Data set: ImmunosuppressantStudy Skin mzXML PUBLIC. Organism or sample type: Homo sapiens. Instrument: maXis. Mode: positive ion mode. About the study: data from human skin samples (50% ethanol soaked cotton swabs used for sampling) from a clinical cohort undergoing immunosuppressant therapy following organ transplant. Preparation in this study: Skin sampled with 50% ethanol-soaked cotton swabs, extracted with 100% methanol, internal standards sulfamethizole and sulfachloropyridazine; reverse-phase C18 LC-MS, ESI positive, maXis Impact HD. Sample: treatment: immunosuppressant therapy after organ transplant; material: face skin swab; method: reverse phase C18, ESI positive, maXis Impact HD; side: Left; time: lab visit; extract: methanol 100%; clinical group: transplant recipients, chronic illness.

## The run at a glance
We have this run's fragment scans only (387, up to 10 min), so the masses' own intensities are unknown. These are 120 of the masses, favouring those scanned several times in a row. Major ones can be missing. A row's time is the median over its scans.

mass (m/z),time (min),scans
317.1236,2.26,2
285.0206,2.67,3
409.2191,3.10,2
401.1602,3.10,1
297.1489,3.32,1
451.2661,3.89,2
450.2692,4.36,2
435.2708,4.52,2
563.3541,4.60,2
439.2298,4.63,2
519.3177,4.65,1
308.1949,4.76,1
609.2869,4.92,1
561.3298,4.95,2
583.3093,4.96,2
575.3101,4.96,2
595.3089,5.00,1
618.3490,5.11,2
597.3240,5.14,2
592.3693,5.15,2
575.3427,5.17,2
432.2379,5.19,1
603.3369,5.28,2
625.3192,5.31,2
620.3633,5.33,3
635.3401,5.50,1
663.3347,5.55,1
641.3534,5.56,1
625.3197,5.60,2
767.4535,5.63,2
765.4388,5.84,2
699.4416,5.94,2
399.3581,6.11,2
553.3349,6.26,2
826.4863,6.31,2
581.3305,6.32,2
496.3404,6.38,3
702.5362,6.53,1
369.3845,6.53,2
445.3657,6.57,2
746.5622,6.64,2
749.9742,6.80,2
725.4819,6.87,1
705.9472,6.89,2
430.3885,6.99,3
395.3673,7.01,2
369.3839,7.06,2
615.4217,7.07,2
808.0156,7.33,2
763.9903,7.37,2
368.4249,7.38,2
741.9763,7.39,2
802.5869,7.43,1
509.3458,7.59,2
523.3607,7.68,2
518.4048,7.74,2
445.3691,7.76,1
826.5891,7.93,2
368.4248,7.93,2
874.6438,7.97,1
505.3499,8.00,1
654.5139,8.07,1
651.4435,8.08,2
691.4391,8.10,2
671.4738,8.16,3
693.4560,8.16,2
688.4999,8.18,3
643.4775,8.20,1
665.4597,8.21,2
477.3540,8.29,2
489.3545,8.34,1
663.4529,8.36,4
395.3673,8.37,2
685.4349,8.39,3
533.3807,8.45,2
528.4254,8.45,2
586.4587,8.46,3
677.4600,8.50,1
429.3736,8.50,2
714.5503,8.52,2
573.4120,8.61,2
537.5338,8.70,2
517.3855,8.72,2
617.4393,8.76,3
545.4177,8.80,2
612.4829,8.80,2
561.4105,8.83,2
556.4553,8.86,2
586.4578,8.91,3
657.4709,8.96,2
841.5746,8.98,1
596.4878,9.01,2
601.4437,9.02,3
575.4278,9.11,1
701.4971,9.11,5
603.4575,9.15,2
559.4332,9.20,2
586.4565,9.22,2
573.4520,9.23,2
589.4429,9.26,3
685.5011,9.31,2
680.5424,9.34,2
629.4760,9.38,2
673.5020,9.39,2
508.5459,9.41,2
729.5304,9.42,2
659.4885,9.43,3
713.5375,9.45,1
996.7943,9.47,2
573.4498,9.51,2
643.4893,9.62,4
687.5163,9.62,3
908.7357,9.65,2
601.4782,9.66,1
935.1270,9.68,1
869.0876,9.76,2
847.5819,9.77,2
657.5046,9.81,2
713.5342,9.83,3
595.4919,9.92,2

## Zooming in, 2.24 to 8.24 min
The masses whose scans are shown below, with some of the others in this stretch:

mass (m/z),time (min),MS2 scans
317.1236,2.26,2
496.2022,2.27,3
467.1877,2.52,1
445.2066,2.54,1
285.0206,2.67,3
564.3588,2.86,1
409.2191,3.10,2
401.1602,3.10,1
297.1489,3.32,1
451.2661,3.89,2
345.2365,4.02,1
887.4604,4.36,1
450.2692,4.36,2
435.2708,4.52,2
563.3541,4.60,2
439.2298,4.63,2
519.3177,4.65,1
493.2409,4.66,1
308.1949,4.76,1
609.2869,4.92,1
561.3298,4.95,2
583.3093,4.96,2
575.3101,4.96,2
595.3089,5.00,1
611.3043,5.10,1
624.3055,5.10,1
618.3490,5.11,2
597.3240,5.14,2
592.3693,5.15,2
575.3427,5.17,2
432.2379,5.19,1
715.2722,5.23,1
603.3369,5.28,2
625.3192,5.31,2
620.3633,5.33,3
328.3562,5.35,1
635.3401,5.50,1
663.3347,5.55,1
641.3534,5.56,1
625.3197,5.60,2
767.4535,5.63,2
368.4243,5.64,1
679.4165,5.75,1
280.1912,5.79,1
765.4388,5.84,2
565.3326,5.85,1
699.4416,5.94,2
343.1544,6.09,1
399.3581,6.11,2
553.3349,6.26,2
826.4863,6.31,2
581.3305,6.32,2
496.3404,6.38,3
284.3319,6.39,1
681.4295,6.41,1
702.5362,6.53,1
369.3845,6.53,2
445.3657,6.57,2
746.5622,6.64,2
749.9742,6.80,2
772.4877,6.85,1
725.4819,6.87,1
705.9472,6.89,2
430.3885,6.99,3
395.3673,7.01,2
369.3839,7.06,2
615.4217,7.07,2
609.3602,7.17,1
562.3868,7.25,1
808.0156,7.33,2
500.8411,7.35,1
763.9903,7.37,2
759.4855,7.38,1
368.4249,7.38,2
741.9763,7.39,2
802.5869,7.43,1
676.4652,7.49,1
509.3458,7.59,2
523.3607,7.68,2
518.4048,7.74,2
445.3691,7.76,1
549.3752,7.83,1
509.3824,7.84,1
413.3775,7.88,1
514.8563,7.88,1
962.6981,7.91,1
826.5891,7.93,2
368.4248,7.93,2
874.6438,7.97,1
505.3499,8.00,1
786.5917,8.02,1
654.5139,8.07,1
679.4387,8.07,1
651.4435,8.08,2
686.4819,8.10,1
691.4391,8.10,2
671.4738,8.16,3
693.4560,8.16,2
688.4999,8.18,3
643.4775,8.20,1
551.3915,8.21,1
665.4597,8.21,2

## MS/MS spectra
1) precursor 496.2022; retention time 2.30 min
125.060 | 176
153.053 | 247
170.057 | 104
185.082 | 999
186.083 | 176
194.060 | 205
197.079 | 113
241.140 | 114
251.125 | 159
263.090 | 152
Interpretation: Composition C20H34NO13+; not identified further.
Annotated peaks: 263.090 = C14H15O5+; 194.060 = C13H8NO+; 185.082 = C9H13O4+; 170.057 = C8H10O4+•; 125.060 = C7H9O2+

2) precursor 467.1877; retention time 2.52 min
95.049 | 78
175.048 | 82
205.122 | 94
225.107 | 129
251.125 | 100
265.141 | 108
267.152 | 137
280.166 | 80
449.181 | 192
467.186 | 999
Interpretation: Ion formula probably C21H32NaO10+. A better scan would help confirm this.

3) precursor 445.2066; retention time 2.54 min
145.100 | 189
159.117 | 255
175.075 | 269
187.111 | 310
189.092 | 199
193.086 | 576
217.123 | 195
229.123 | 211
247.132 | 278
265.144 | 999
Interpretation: [M+H]+ of C21H32O10; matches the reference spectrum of CC(C=CC1(O)C2(C)COC1(C)CC(OC1OC(CO)C(O)C(O)C1O)C2)=CC(=O)O. Regioisomers cannot be ruled out by MS2. (Lipids and lipid-like molecules / Prenol lipids).
Annotated peaks: 265.144 = C15H21O4+; 247.132 = C15H19O3+; 229.123 = C15H17O2+; 217.123 = C14H17O2+; 193.086 = C11H13O3+; 189.092 = C12H13O2+; 187.111 = C13H15O+; 175.075 = C11H11O2+; 159.117 = C12H15+; 145.100 = C11H13+

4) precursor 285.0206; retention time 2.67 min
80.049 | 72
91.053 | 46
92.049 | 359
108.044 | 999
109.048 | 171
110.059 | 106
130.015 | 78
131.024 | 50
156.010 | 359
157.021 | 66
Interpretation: [M+H]+ of C10H9ClN4O2S. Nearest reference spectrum Sulfachloropyridazine, Nc1ccc(S(=O)(=O)Nc2ccc(Cl)nn2)cc1; the fit is partial, so an isomer is as likely. (Benzenoids / Benzene and substituted derivatives).
Annotated peaks: 110.059 = C4H6N4+•; 108.044 = C6H6NO+; 92.049 = C6H6N+; 80.049 = C5H6N+

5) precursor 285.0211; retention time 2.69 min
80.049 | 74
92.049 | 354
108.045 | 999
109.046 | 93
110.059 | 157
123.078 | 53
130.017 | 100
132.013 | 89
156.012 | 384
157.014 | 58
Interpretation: C10H9ClN4O2S, [M+H]+: Sulfachloropyridazine or an isomer (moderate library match). Nc1ccc(S(=O)(=O)Nc2ccc(Cl)nn2)cc1. Class: Benzenoids / Benzene and substituted derivatives.
Annotated peaks: 156.012 = C6H6NO2S+; 130.017 = C4H5ClN3+; 110.059 = C6H8NO+; 108.045 = C6H6NO+; 92.049 = C6H6N+; 80.049 = C5H6N+

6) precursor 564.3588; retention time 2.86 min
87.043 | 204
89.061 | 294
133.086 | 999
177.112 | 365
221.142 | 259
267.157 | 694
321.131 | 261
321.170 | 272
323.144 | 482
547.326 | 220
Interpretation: Composition C24H54NO13+; not identified further. A better scan would help confirm this.

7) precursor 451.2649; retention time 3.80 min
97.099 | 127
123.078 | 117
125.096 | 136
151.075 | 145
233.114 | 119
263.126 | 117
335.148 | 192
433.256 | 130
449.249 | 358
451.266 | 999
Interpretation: Precursor loses H2O to 433.256. No formula scored well. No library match.

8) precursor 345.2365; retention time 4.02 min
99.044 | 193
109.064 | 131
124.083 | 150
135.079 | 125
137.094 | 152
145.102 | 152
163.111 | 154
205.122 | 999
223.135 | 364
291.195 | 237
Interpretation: Low-mass fragments fit 99.044 C5H7O2+. No formula scored well. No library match.

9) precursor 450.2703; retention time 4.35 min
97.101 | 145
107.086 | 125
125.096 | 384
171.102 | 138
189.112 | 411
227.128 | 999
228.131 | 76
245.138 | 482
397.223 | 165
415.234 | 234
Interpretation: Ion formula probably C21H40NO9+.
Annotated peaks: 415.234 = C21H35O8+ loss of H2O + NH3; 397.223 = C21H33O7+ loss of 2 H2O + NH3; 245.138 = C12H21O5+; 189.112 = C9H17O4+; 171.102 = C9H15O3+; 125.096 = C8H13O+; 107.086 = C8H11+; 97.101 = C7H13+

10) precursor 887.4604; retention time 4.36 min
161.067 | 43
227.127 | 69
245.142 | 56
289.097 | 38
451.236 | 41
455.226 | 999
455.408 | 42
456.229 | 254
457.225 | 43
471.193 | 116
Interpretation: Ion formula probably C42H72NaO18+.
Annotated peaks: 457.225 = C19H37O12+; 455.408 = C28H55O4+

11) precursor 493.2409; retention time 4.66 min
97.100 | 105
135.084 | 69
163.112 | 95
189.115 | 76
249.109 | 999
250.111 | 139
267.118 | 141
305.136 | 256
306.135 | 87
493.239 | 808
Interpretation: Low-mass fragments fit 97.100 C7H13+. No formula scored well. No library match.

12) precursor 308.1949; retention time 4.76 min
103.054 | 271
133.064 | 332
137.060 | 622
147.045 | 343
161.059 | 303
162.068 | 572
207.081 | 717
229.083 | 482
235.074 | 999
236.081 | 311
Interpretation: Low-mass fragments fit 103.054 C8H7+. No formula scored well. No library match.

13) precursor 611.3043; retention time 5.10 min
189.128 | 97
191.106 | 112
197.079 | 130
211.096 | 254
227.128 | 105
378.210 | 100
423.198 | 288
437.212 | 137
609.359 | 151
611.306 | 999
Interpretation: Ion formula probably C29H48NaO12+.
Annotated peaks: 611.306 = C29H48NaO12+ (precursor); 437.212 = C21H34NaO8+; 423.198 = C20H32NaO8+; 211.096 = C11H15O4+; 197.079 = C8H14NaO4+; 191.106 = C12H15O2+; 189.128 = C13H17O+

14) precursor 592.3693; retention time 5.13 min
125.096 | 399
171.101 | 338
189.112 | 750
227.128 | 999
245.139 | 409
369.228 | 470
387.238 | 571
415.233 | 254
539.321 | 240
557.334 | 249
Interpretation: Likely formula C29H50O11 ([M+NH4]+, ion C29H54NO11+).
Annotated peaks: 557.334 = C29H49O10+ loss of H2O + NH3; 539.321 = C29H47O9+ loss of 2 H2O + NH3; 415.233 = C21H35O8+; 387.238 = C20H35O7+; 369.228 = C20H33O6+; 245.139 = C12H21O5+; 189.112 = C9H17O4+; 171.101 = C9H15O3+; 125.096 = C8H13O+

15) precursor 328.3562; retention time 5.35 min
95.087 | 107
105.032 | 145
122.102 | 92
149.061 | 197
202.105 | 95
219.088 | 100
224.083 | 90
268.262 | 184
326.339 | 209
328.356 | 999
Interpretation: Ion formula probably C21H46NO+. A better scan would help confirm this.

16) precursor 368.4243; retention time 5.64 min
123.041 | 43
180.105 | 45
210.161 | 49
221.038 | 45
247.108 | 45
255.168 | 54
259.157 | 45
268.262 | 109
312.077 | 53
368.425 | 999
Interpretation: Ion formula probably C25H54N+. A better scan would help confirm this.

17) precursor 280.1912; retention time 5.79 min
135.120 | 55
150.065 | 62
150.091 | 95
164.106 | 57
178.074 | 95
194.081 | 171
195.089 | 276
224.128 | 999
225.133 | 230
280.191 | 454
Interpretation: Likely formula C16H25NO3 ([M+H]+, ion C16H26NO3+). A better scan would help confirm this.
Annotated peaks: 280.191 = C16H26NO3+ (precursor); 224.128 = C12H18NO3+ loss of C4H8; 195.089 = C10H13NO3+•; 194.081 = C10H12NO3+ loss of C6H14; 164.106 = C10H14NO+; 150.091 = C9H12NO+

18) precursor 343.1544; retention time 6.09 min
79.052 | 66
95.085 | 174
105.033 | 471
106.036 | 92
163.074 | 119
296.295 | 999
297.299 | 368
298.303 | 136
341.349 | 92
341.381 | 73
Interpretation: Composition C20H23O5+; not identified further. A better scan would help confirm this. Much of the strong signal is not assigned to this ion.

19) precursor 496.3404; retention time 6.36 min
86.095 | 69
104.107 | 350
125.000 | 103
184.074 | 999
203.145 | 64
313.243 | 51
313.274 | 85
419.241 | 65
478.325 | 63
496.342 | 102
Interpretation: Lipid: LPC 16:0 (C24H50NO7P, [M+H]+).
Annotated peaks: 496.342 = C24H51NO7P+ (precursor); 313.274 = C19H37O3+; 184.074 = C5H15NO4P+; 125.000 = C2H6O4P+; 104.107 = C5H14NO+

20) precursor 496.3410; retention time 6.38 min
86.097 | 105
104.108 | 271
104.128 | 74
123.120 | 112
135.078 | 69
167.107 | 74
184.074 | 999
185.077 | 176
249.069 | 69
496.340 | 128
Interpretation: LPC 16:0, C24H50NO7P, [M+H]+; lysophosphatidylcholine by its class-specific fragments.
Annotated peaks: 496.340 = C24H51NO7P+ (precursor); 184.074 = C5H15NO4P+; 167.107 = C10H15O2+; 104.108 = C5H14NO+; 86.097 = C5H12N+

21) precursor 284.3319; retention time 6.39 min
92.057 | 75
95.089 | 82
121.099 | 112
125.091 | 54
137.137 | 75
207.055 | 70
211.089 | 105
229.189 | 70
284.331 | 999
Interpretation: Ion formula probably C19H42N+. A better scan would help confirm this.

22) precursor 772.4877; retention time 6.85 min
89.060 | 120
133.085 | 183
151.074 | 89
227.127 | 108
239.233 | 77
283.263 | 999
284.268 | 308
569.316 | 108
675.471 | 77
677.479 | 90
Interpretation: Low-mass fragments fit 89.060 C4H9O2+. No formula scored well. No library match.

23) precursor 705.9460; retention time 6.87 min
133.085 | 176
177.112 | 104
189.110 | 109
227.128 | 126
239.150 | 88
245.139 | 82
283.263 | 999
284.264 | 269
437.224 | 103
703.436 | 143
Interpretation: No formula scored well. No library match.

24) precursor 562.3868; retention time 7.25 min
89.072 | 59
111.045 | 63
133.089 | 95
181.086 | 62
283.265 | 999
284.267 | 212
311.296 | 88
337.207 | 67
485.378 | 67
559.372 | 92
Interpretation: Low-mass fragments fit 111.045 C6H7O2+, 89.072 C3H9N2O+. No formula scored well. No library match.

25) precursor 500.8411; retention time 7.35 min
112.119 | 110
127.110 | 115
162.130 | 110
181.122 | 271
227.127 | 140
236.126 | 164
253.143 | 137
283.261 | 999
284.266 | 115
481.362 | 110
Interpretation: No formula scored well. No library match.

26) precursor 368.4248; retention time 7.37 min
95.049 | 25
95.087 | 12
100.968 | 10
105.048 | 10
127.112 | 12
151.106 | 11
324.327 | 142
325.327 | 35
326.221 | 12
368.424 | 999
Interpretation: Ion formula probably C25H54N+.

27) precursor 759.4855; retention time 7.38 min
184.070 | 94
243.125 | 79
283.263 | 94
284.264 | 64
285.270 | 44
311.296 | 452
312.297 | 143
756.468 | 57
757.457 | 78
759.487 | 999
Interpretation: No formula scored well. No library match.

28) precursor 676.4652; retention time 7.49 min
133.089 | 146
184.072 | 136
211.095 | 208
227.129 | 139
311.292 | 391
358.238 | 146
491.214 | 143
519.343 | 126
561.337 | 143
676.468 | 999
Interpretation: No formula scored well. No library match.

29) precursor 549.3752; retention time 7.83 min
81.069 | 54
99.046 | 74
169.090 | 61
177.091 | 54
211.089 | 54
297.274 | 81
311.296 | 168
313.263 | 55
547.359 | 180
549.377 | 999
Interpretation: Low-mass fragments fit 81.069 C6H9+. No formula scored well. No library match.

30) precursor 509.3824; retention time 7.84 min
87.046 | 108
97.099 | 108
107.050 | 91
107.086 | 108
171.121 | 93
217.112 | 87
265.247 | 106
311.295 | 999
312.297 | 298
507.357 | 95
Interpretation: Low-mass fragments fit 107.086 C8H11+, 107.050 C7H7O+. No formula scored well. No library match.

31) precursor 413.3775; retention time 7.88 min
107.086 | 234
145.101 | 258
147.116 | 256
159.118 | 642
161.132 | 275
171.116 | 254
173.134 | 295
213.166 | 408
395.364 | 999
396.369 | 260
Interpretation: Composition C29H49O+; not identified further.

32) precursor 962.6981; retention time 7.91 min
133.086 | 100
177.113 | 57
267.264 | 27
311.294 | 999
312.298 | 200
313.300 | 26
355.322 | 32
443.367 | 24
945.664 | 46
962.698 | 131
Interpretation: Likely formula C48H96O17 ([M+NH4]+, ion C48H100NO17+).
Chance of each structure for C48H96O17 [M+NH4]+: CCCCCCCCCCCCCCCCCC(=O)OCCOCCOCCOCCOCCOCCOCCOCCOCCOCCOCCOCCOCCOCCOCCO (in silico): 16%; none of these: 84%
Annotated peaks: 962.698 = C48H100NO17+ (precursor); 311.294 = C20H39O2+; 177.113 = C8H17O4+; 133.086 = C6H13O3+

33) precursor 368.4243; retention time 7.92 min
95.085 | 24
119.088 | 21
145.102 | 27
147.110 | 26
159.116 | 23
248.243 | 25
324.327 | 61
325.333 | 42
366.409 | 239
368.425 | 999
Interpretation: Ion formula probably C25H54N+.

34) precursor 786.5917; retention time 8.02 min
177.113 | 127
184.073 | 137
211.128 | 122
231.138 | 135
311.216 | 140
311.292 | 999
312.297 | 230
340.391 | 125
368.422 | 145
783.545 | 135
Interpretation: Composition C40H84NO13+; not identified further. A better scan would help confirm this.

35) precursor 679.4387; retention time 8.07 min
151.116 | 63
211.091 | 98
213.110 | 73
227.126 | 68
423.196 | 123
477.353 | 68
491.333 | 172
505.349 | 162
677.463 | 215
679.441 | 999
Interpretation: Ion formula probably C36H64NaO10+. This ion alone may not settle the call.

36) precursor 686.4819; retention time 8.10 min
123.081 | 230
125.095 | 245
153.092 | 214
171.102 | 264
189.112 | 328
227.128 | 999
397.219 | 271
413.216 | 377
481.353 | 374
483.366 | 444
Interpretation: Ion formula probably C37H68NO10+.
Annotated peaks: 483.366 = C28H51O6+; 481.353 = C28H49O6+; 413.216 = C21H33O8+; 189.112 = C9H17O4+; 171.102 = C9H15O3+; 125.095 = C8H13O+; 123.081 = C8H11O+

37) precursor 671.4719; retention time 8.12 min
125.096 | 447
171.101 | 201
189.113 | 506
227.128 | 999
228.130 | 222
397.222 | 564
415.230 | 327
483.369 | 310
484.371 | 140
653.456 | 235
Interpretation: Ion formula probably C37H67O10+.
Annotated peaks: 483.369 = C28H51O6+; 415.230 = C21H35O8+; 397.222 = C21H33O7+; 189.113 = C9H17O4+; 171.101 = C9H15O3+; 125.096 = C8H13O+

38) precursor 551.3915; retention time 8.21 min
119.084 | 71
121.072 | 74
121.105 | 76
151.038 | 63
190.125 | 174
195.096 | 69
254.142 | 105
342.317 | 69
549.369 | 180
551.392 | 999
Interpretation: No formula scored well. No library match.

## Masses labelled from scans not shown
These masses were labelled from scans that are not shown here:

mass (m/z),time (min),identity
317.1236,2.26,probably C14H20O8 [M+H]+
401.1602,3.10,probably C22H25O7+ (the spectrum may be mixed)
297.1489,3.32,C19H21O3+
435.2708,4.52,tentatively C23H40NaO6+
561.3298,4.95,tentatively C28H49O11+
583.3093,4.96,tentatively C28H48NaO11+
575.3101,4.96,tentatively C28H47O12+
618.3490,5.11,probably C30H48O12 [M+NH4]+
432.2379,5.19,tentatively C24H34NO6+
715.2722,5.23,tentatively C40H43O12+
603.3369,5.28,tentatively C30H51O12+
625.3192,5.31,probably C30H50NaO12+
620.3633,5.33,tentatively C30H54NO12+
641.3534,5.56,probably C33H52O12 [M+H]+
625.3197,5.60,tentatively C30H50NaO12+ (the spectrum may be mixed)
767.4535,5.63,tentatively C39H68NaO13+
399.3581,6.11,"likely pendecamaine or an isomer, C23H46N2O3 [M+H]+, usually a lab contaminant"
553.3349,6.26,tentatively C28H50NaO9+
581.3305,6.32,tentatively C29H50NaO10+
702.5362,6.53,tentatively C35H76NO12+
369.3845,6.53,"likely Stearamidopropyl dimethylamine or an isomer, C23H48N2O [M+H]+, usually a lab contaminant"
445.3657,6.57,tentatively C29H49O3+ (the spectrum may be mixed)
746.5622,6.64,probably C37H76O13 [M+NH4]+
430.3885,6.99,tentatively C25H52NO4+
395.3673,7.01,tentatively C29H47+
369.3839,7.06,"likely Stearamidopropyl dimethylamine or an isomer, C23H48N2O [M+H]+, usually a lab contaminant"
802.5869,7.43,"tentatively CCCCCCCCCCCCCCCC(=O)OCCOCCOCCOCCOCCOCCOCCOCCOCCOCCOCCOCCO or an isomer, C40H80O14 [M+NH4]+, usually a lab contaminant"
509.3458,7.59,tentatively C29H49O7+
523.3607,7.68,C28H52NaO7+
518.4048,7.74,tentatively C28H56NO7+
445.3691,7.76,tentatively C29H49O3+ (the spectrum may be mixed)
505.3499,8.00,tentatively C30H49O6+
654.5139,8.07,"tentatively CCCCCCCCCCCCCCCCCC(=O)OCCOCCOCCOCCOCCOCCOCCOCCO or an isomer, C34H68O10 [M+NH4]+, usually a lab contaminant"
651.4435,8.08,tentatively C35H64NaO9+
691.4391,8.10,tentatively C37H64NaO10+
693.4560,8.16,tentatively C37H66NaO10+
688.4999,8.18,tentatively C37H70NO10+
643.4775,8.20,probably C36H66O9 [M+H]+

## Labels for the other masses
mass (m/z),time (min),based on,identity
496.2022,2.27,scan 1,C20H34NO13+
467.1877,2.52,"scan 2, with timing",probably [M+Na]+ of the molecule that gives 445.2066 (C21H32O10)
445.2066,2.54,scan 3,"putatively CC(C=CC1(O)C2(C)COC1(C)CC(OC1OC(CO)C(O)C(O)C1O)C2)=CC(=O)O or an isomer, C21H32O10 [M+H]+"
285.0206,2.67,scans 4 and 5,"tentatively Sulfachloropyridazine or an isomer, C10H9ClN4O2S [M+H]+, often an added standard"
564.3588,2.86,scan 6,probably C24H54NO13+
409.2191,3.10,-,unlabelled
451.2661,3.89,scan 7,unlabelled
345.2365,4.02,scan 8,unlabelled
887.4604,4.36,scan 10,tentatively C42H72NaO18+
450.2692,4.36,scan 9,tentatively C21H40NO9+
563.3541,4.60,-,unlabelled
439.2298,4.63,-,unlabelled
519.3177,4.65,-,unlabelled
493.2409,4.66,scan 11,unlabelled
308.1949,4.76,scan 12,unlabelled
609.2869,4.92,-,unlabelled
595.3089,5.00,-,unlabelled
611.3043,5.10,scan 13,tentatively C29H48NaO12+
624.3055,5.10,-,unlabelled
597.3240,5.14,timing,probably [M+Na]+ of the molecule that gives 592.3693 (C29H50O11)
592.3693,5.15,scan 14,probably C29H50O11 [M+NH4]+
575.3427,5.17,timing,probably [M+H]+ of the molecule that gives 592.3693 (C29H50O11)
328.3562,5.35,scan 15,tentatively C21H46NO+
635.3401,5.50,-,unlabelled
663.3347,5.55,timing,probably [M+Na]+ of the molecule that gives 641.3534 (C33H52O12)
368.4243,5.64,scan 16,tentatively C25H54N+
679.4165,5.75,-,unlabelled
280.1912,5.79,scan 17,probably C16H25NO3 [M+H]+
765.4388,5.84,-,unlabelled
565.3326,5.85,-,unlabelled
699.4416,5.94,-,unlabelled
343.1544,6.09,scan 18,probably C20H23O5+ (the spectrum may be mixed)
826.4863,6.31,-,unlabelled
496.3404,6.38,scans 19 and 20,"LPC 16:0, C24H50NO7P [M+H]+"
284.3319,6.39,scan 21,tentatively C19H42N+
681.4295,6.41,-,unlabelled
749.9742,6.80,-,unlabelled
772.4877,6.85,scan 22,unlabelled
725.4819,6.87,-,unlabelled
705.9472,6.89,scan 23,unlabelled
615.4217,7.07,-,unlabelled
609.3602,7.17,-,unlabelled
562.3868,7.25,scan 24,unlabelled
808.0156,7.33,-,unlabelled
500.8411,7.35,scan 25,unlabelled
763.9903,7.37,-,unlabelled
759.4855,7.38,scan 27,unlabelled
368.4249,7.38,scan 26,tentatively C25H54N+
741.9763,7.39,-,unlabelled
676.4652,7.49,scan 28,unlabelled
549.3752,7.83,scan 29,unlabelled
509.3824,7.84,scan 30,unlabelled
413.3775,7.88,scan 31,probably C29H49O+
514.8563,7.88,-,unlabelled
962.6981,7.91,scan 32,probably C48H96O17 [M+NH4]+
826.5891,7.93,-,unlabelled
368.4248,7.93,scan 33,tentatively C25H54N+
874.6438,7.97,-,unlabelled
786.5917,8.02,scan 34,probably C40H84NO13+
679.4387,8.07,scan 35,tentatively C36H64NaO10+
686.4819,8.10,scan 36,tentatively C37H68NO10+
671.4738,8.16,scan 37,tentatively C37H67O10+
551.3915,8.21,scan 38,unlabelled
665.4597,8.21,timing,probably [M+Na]+ of the molecule that gives 643.4775 (C36H66O9)

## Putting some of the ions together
- At 2.54 min, 2 masses probably come from one molecule, putatively CC(C=CC1(O)C2(C)COC1(C)CC(OC1OC(CO)C(O)C(O)C1O)C2)=CC(=O)O or an isomer (C21H32O10): 445.2066 [M+H]+ and 467.1877 [M+Na]+.
- At 5.15 min, 3 masses probably come from one molecule, C29H50O11: 592.3693 [M+NH4]+, 575.3427 [M+H]+ and 597.3240 [M+Na]+.
- At 5.56 min, 2 masses probably come from one molecule, C33H52O12: 641.3534 [M+H]+ and 663.3347 [M+Na]+.
- At 8.20 min, 2 masses probably come from one molecule, C36H66O9: 643.4775 [M+H]+ and 665.4597 [M+Na]+.